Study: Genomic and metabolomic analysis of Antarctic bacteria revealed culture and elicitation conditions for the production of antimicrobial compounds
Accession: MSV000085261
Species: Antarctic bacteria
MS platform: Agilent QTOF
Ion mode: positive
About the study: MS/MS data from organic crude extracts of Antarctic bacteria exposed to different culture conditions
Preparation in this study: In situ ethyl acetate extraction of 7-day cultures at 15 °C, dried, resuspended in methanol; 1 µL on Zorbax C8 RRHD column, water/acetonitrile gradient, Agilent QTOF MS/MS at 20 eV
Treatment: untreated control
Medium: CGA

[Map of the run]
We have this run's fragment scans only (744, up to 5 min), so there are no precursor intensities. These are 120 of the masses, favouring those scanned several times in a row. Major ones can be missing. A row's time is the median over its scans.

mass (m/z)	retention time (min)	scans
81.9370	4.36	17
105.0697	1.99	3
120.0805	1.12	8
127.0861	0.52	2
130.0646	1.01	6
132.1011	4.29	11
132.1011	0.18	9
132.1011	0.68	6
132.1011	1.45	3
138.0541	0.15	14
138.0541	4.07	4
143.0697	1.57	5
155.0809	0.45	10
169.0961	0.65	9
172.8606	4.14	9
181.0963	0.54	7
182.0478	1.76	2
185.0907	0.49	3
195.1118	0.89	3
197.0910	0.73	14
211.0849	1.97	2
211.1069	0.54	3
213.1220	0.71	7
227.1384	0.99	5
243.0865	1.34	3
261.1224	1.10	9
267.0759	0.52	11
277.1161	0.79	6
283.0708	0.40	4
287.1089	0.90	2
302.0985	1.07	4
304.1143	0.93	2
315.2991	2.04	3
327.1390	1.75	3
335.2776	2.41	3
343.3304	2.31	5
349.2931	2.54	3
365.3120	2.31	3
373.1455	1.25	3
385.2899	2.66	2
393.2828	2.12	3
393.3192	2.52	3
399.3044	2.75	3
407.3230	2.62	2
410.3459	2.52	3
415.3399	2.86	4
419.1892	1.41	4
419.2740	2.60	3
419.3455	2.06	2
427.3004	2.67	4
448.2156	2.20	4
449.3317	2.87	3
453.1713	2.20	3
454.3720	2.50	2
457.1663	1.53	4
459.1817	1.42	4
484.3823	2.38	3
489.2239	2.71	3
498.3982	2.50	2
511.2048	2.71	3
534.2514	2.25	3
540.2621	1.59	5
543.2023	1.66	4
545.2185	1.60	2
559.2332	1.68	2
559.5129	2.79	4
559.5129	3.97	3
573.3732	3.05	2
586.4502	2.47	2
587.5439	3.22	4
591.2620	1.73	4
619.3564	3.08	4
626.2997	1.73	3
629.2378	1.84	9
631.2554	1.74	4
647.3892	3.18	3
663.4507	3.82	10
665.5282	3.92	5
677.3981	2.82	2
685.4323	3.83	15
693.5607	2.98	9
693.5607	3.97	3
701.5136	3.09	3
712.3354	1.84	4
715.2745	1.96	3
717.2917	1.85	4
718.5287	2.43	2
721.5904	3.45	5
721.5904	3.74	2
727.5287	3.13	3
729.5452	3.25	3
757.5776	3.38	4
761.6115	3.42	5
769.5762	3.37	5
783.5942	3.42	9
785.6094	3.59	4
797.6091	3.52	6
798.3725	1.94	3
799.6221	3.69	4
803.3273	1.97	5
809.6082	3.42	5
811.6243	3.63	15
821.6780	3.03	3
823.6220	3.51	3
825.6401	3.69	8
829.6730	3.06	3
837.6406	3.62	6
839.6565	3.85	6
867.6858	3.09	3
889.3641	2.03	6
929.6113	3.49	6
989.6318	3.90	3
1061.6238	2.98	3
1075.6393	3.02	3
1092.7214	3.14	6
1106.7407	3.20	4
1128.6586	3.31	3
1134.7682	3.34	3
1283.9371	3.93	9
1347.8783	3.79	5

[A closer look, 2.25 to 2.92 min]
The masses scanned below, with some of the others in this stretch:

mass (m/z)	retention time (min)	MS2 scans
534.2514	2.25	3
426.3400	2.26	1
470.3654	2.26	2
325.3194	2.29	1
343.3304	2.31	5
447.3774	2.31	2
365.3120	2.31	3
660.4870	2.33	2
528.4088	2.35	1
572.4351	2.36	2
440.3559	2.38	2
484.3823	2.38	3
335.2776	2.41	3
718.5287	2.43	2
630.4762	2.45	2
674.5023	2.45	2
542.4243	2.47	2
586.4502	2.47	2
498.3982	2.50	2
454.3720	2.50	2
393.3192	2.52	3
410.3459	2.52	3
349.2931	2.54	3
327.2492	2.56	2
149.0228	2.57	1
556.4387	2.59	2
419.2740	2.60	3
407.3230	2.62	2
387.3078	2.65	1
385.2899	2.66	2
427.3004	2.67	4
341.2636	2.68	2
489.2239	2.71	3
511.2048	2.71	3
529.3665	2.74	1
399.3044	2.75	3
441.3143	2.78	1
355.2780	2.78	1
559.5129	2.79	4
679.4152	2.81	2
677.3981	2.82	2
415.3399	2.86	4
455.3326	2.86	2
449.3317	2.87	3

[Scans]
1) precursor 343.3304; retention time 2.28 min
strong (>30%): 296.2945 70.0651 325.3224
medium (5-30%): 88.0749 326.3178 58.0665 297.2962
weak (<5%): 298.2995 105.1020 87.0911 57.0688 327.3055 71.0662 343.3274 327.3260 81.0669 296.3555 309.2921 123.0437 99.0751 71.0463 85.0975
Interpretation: Likely formula C20H42N2O2 ([M+H]+, ion C20H43N2O2+).
Annotated peaks: 58.0665 = C3H8N+; 70.0651 = C4H8N+; 88.0749 = C4H10NO+; 105.1020 = C4H13N2O+; 296.2945 = C19H38NO+; 325.3224 = C20H41N2O+; 343.3274 = C20H43N2O2+ (precursor)

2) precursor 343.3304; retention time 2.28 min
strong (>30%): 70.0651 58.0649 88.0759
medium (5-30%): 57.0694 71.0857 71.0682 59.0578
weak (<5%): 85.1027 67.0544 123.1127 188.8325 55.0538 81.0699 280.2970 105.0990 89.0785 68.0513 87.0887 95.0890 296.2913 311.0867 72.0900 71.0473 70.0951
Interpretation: Likely formula C20H42N2O2 ([M+H]+, ion C20H43N2O2+).
Annotated peaks: 57.0694 = C4H9+; 58.0649 = C3H8N+; 70.0651 = C4H8N+; 71.0857 = C5H11+; 88.0759 = C4H10NO+

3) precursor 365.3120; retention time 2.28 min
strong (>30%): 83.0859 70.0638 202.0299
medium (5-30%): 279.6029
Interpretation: Appears at about the same time as scan 1, and the two masses fit one molecule, C20H42N2O2, as [M+H]+ there and [M+Na]+ here. The ion is then C20H42N2NaO2+.
Annotated peaks: 70.0638 = C4H8N+; 83.0859 = C6H11+

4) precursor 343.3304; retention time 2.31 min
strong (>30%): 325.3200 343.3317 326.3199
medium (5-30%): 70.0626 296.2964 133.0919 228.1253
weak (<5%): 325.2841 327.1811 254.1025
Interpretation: Tentative composition C20H43N2O2+. This ion alone may not settle the call.
Annotated peaks: 296.2964 = C19H38NO+; 325.3200 = C20H41N2O+; 343.3317 = C20H43N2O2+ (precursor)

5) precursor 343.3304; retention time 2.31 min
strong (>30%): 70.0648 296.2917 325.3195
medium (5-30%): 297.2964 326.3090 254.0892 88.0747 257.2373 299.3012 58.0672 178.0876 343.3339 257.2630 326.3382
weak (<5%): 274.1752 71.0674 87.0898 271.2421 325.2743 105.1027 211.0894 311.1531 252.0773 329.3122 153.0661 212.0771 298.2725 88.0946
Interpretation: Likely formula C20H42N2O2 ([M+H]+, ion C20H43N2O2+). This scan alone may not settle the call.
Annotated peaks: 70.0648 = C4H8N+; 87.0898 = C4H11N2+; 88.0747 = C4H10NO+; 296.2917 = C19H38NO+; 325.3195 = C20H41N2O+; 343.3339 = C20H43N2O2+ (precursor)

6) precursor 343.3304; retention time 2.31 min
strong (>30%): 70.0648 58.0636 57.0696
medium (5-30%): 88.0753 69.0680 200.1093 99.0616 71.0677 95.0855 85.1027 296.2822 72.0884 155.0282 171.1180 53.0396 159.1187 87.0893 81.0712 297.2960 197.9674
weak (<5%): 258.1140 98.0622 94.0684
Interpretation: Likely formula C20H42N2O2 ([M+H]+, ion C20H43N2O2+).
Annotated peaks: 53.0396 = C4H5+; 57.0696 = C4H9+; 58.0636 = C3H8N+; 69.0680 = C5H9+; 70.0648 = C4H8N+; 81.0712 = C6H9+; 88.0753 = C4H10NO+; 95.0855 = C7H11+

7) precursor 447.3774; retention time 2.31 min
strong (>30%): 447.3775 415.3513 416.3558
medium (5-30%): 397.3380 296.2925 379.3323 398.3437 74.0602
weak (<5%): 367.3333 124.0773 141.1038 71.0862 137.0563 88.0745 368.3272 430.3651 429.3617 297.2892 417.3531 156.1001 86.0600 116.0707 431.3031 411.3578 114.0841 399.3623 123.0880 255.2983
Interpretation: Precursor loses CH4O to 415.3513. By mass alone: 74.0602 C3H8NO+.

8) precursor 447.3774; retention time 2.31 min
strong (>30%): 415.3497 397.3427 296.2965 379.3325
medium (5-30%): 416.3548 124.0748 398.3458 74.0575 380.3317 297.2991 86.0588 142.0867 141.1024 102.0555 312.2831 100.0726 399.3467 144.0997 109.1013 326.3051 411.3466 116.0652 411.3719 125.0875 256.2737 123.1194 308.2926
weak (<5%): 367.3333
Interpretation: Precursor loses CH4O to 415.3497. By mass alone: 109.1013 C8H13+, 102.0555 C4H8NO2+, 86.0588 C4H8NO+.

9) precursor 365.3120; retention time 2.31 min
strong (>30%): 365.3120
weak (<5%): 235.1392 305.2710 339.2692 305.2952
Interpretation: Comes out with scan 1, and together they fit one molecule, C20H42N2O2, as [M+H]+ there and [M+Na]+ here. So this ion is probably C20H42N2NaO2+.

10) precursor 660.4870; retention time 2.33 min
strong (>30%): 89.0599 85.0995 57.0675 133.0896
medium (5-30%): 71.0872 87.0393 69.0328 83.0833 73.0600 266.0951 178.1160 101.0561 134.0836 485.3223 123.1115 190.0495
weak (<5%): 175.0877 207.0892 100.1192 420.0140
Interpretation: Tentative composition C32H70NO12+. This scan alone may not settle the call.
Annotated peaks: 69.0328 = C4H5O+; 85.0995 = C6H13+; 89.0599 = C4H9O2+; 190.0495 = C10H8NO3+

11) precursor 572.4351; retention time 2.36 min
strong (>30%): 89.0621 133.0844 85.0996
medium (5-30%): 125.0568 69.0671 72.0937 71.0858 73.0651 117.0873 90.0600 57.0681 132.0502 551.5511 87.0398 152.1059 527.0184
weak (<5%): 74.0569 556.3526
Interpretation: Ion formula C28H62NO10+; adduct and structure open. This scan alone may not settle the call. Much of the strong signal is not assigned to this ion.

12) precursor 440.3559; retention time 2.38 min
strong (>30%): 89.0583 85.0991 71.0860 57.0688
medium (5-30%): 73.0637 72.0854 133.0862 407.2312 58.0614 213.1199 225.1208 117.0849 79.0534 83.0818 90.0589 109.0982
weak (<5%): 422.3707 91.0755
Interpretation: Tentatively CCCCCCCCCCOCCOCCOCCOCCOCCOCCO or a related isomer (C22H46O7, [M+NH4]+). Likely class: Organooxygen compounds.
Annotated peaks: 57.0688 = C4H9+; 71.0860 = C5H11+; 73.0637 = C4H9O+; 79.0534 = C6H7+; 89.0583 = C4H9O2+; 133.0862 = C6H13O3+

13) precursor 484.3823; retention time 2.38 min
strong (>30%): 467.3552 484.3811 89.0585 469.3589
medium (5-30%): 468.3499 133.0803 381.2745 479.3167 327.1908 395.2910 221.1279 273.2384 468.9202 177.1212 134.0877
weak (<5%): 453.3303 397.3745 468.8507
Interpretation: Tentative composition C24H54NO8+. This scan alone may not settle the call.
Annotated peaks: 89.0585 = C4H9O2+; 467.3552 = C24H51O8+; 468.3499 = C23H50NO8+; 484.3811 = C24H54NO8+ (precursor)

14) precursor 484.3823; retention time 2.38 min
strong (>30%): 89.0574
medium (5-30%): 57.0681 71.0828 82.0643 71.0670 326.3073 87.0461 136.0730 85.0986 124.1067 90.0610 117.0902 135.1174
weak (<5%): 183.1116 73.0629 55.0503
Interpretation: Tentative composition C24H54NO8+. Much of the strong signal is not assigned to this ion.

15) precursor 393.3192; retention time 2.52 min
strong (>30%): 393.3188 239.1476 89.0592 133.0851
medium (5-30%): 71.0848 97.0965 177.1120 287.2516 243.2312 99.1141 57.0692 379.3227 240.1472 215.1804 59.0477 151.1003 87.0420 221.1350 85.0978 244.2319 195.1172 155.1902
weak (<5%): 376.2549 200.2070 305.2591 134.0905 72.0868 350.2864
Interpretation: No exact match. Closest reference: Laureth-5, CCCCCCCCCCCCOCCOCCOCCOCCOCCO ([M+H]+ 407.3367), shifted by -14.0157 (-CH2). (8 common, 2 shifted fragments) Ion C21H45O6+, neutral C21H44O6. Treat the relationship as a lead only.
Annotated peaks: 57.0692 = C4H9+; 71.0848 = C5H11+; 239.1476 = C10H23O6+; 393.3188 = C21H45O6+ (precursor)

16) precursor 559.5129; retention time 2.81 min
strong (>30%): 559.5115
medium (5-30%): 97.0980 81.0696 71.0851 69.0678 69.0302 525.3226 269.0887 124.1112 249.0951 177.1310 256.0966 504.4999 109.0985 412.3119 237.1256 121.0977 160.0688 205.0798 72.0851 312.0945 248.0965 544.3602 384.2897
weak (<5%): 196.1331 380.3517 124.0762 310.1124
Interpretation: Tentative composition C34H68N2NaO2+. This ion alone may not settle the call.

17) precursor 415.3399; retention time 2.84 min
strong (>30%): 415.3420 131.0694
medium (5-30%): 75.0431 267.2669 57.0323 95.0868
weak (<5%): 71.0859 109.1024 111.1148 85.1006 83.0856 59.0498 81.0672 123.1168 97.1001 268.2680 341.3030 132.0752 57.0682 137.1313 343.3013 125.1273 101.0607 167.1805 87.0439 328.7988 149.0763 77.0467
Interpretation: Ion formula C24H47O5+; adduct and structure open. Likely class: Glycerolipids.
Annotated peaks: 57.0323 = C3H5O+; 57.0682 = C4H9+; 59.0498 = C3H7O+; 71.0859 = C5H11+; 75.0431 = C3H7O2+; 83.0856 = C6H11+; 85.1006 = C6H13+; 95.0868 = C7H11+; 97.1001 = C7H13+; 101.0607 = C5H9O2+; 109.1024 = C8H13+; 111.1148 = C8H15+; 123.1168 = C9H15+; 131.0694 = C6H11O3+; 137.1313 = C10H17+; 267.2669 = C18H35O+; 341.3030 = C21H41O3+; 343.3013 = C24H39O+; 415.3420 = C24H47O5+ (precursor)

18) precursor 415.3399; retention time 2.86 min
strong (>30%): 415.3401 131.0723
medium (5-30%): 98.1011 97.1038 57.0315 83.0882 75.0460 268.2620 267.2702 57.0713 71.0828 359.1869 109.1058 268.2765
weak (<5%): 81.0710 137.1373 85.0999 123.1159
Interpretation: Ion formula C24H47O5+; adduct and structure open. This scan alone may not settle the call. Much of the strong signal is not assigned to this ion.

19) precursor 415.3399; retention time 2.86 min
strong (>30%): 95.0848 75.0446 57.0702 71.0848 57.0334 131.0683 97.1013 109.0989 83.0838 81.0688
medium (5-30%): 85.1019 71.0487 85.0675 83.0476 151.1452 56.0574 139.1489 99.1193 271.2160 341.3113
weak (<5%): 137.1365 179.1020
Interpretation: Likely formula C24H46O5 ([M+H]+, ion C24H47O5+). Likely class: Glycerolipids.
Annotated peaks: 57.0334 = C3H5O+; 57.0702 = C4H9+; 71.0487 = C4H7O+; 71.0848 = C5H11+; 75.0446 = C3H7O2+; 81.0688 = C6H9+; 83.0476 = C5H7O+; 83.0838 = C6H11+; 85.1019 = C6H13+; 95.0848 = C7H11+; 97.1013 = C7H13+; 131.0683 = C6H11O3+; 139.1489 = C10H19+
Chance of each structure for C24H48O6 [M+H-H2O]+: 3-(2,3-Dihydroxypropoxy)-2-hydroxypropyl stearate, CCCCCCCCCCCCCCCCCC(=O)OCC(O)COCC(O)CO, p=11%; [2-(2,3-dihydroxypropoxy)-3-hydroxypropyl] octadecanoate, CCCCCCCCCCCCCCCCCC(=O)OCC(CO)OCC(O)CO, p=3%; something else, p=86%

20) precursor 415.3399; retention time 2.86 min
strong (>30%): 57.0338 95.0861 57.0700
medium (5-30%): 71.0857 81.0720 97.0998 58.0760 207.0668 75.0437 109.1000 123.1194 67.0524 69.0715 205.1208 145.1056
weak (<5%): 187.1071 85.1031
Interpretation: Likely formula C24H46O5 ([M+H]+, ion C24H47O5+). Likely class: Glycerolipids.
Annotated peaks: 57.0338 = C3H5O+; 57.0700 = C4H9+; 67.0524 = C5H7+; 71.0857 = C5H11+; 75.0437 = C3H7O2+; 95.0861 = C7H11+; 97.0998 = C7H13+; 109.1000 = C8H13+; 205.1208 = C13H17O2+
Chance of each structure for C24H48O6 [M+H-H2O]+: 3-(2,3-Dihydroxypropoxy)-2-hydroxypropyl stearate, CCCCCCCCCCCCCCCCCC(=O)OCC(O)COCC(O)CO, p=11%; [2-(2,3-dihydroxypropoxy)-3-hydroxypropyl] octadecanoate, CCCCCCCCCCCCCCCCCC(=O)OCC(CO)OCC(O)CO, p=3%; something else, p=86%

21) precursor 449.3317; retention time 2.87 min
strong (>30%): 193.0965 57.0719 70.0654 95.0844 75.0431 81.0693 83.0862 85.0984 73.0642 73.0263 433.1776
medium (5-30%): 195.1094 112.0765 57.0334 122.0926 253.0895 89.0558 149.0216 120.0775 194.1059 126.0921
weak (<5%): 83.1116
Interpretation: By mass alone: 126.0921 C7H12NO+, 112.0765 C6H10NO+, 83.0862 C6H11+, 75.0431 C3H7O2+, 70.0654 C4H8N+, 57.0334 C3H5O+.

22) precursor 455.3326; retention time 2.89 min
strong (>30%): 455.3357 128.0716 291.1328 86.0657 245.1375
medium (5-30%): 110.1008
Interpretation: Tentative composition C24H48NaO6+. This scan alone may not settle the call. Much of the strong signal is not assigned to this ion.

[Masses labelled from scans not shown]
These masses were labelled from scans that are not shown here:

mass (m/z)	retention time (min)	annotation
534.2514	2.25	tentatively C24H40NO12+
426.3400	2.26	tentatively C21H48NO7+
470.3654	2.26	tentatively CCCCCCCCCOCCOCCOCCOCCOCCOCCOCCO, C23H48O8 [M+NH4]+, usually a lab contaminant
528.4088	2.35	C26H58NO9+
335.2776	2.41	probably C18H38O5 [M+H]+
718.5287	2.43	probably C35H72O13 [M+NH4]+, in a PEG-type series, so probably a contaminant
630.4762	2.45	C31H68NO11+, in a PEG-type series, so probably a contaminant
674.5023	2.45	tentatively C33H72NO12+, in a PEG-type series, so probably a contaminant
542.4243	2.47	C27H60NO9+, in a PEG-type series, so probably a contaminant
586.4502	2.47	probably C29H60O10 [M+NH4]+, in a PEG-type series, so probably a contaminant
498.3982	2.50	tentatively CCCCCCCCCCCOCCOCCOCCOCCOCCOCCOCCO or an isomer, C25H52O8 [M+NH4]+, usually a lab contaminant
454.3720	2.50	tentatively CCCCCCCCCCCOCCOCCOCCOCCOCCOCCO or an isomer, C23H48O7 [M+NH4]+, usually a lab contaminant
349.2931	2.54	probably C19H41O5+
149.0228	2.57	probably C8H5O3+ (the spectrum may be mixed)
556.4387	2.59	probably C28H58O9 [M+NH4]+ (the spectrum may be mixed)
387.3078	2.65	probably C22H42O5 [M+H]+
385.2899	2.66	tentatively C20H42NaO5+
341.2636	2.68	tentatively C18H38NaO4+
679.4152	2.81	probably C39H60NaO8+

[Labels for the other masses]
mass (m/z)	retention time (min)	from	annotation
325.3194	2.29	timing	probably [M+H-H2O]+ of the molecule that gives 343.3304 (C20H42N2O2)
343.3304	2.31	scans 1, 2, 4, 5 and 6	probably C20H42N2O2 [M+H]+
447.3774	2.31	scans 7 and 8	unlabelled
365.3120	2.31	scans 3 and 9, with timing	probably [M+Na]+ of the molecule that gives 343.3304 (C20H42N2O2)
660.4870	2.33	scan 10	tentatively C32H70NO12+
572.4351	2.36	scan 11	probably C28H62NO10+ (the spectrum may be mixed)
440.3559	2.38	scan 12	tentatively CCCCCCCCCCOCCOCCOCCOCCOCCOCCO or an isomer, C22H46O7 [M+NH4]+, usually a lab contaminant
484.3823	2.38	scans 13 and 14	tentatively C24H54NO8+
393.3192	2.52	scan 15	probably C21H44O6 [M+H]+
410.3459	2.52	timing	probably [M+NH4]+ of the molecule that gives 393.3192 (C21H44O6)
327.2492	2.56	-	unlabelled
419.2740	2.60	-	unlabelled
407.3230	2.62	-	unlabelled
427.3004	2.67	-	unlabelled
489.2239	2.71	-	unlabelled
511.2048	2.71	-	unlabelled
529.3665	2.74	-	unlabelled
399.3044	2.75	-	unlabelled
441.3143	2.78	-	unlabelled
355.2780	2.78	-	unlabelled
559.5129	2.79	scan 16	tentatively C34H68N2NaO2+
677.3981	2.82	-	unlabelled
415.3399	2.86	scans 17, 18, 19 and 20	probably C24H46O5 [M+H]+
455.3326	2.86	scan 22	tentatively C24H48NaO6+ (the spectrum may be mixed)
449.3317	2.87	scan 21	unlabelled

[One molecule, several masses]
- At 2.31 min, 3 masses probably come from one molecule, C20H42N2O2: 343.3304 [M+H]+, 365.3120 [M+Na]+ and 325.3194 [M+H-H2O]+.
- At 2.52 min, 2 masses probably come from one molecule, C21H44O6: 393.3192 [M+H]+ and 410.3459 [M+NH4]+.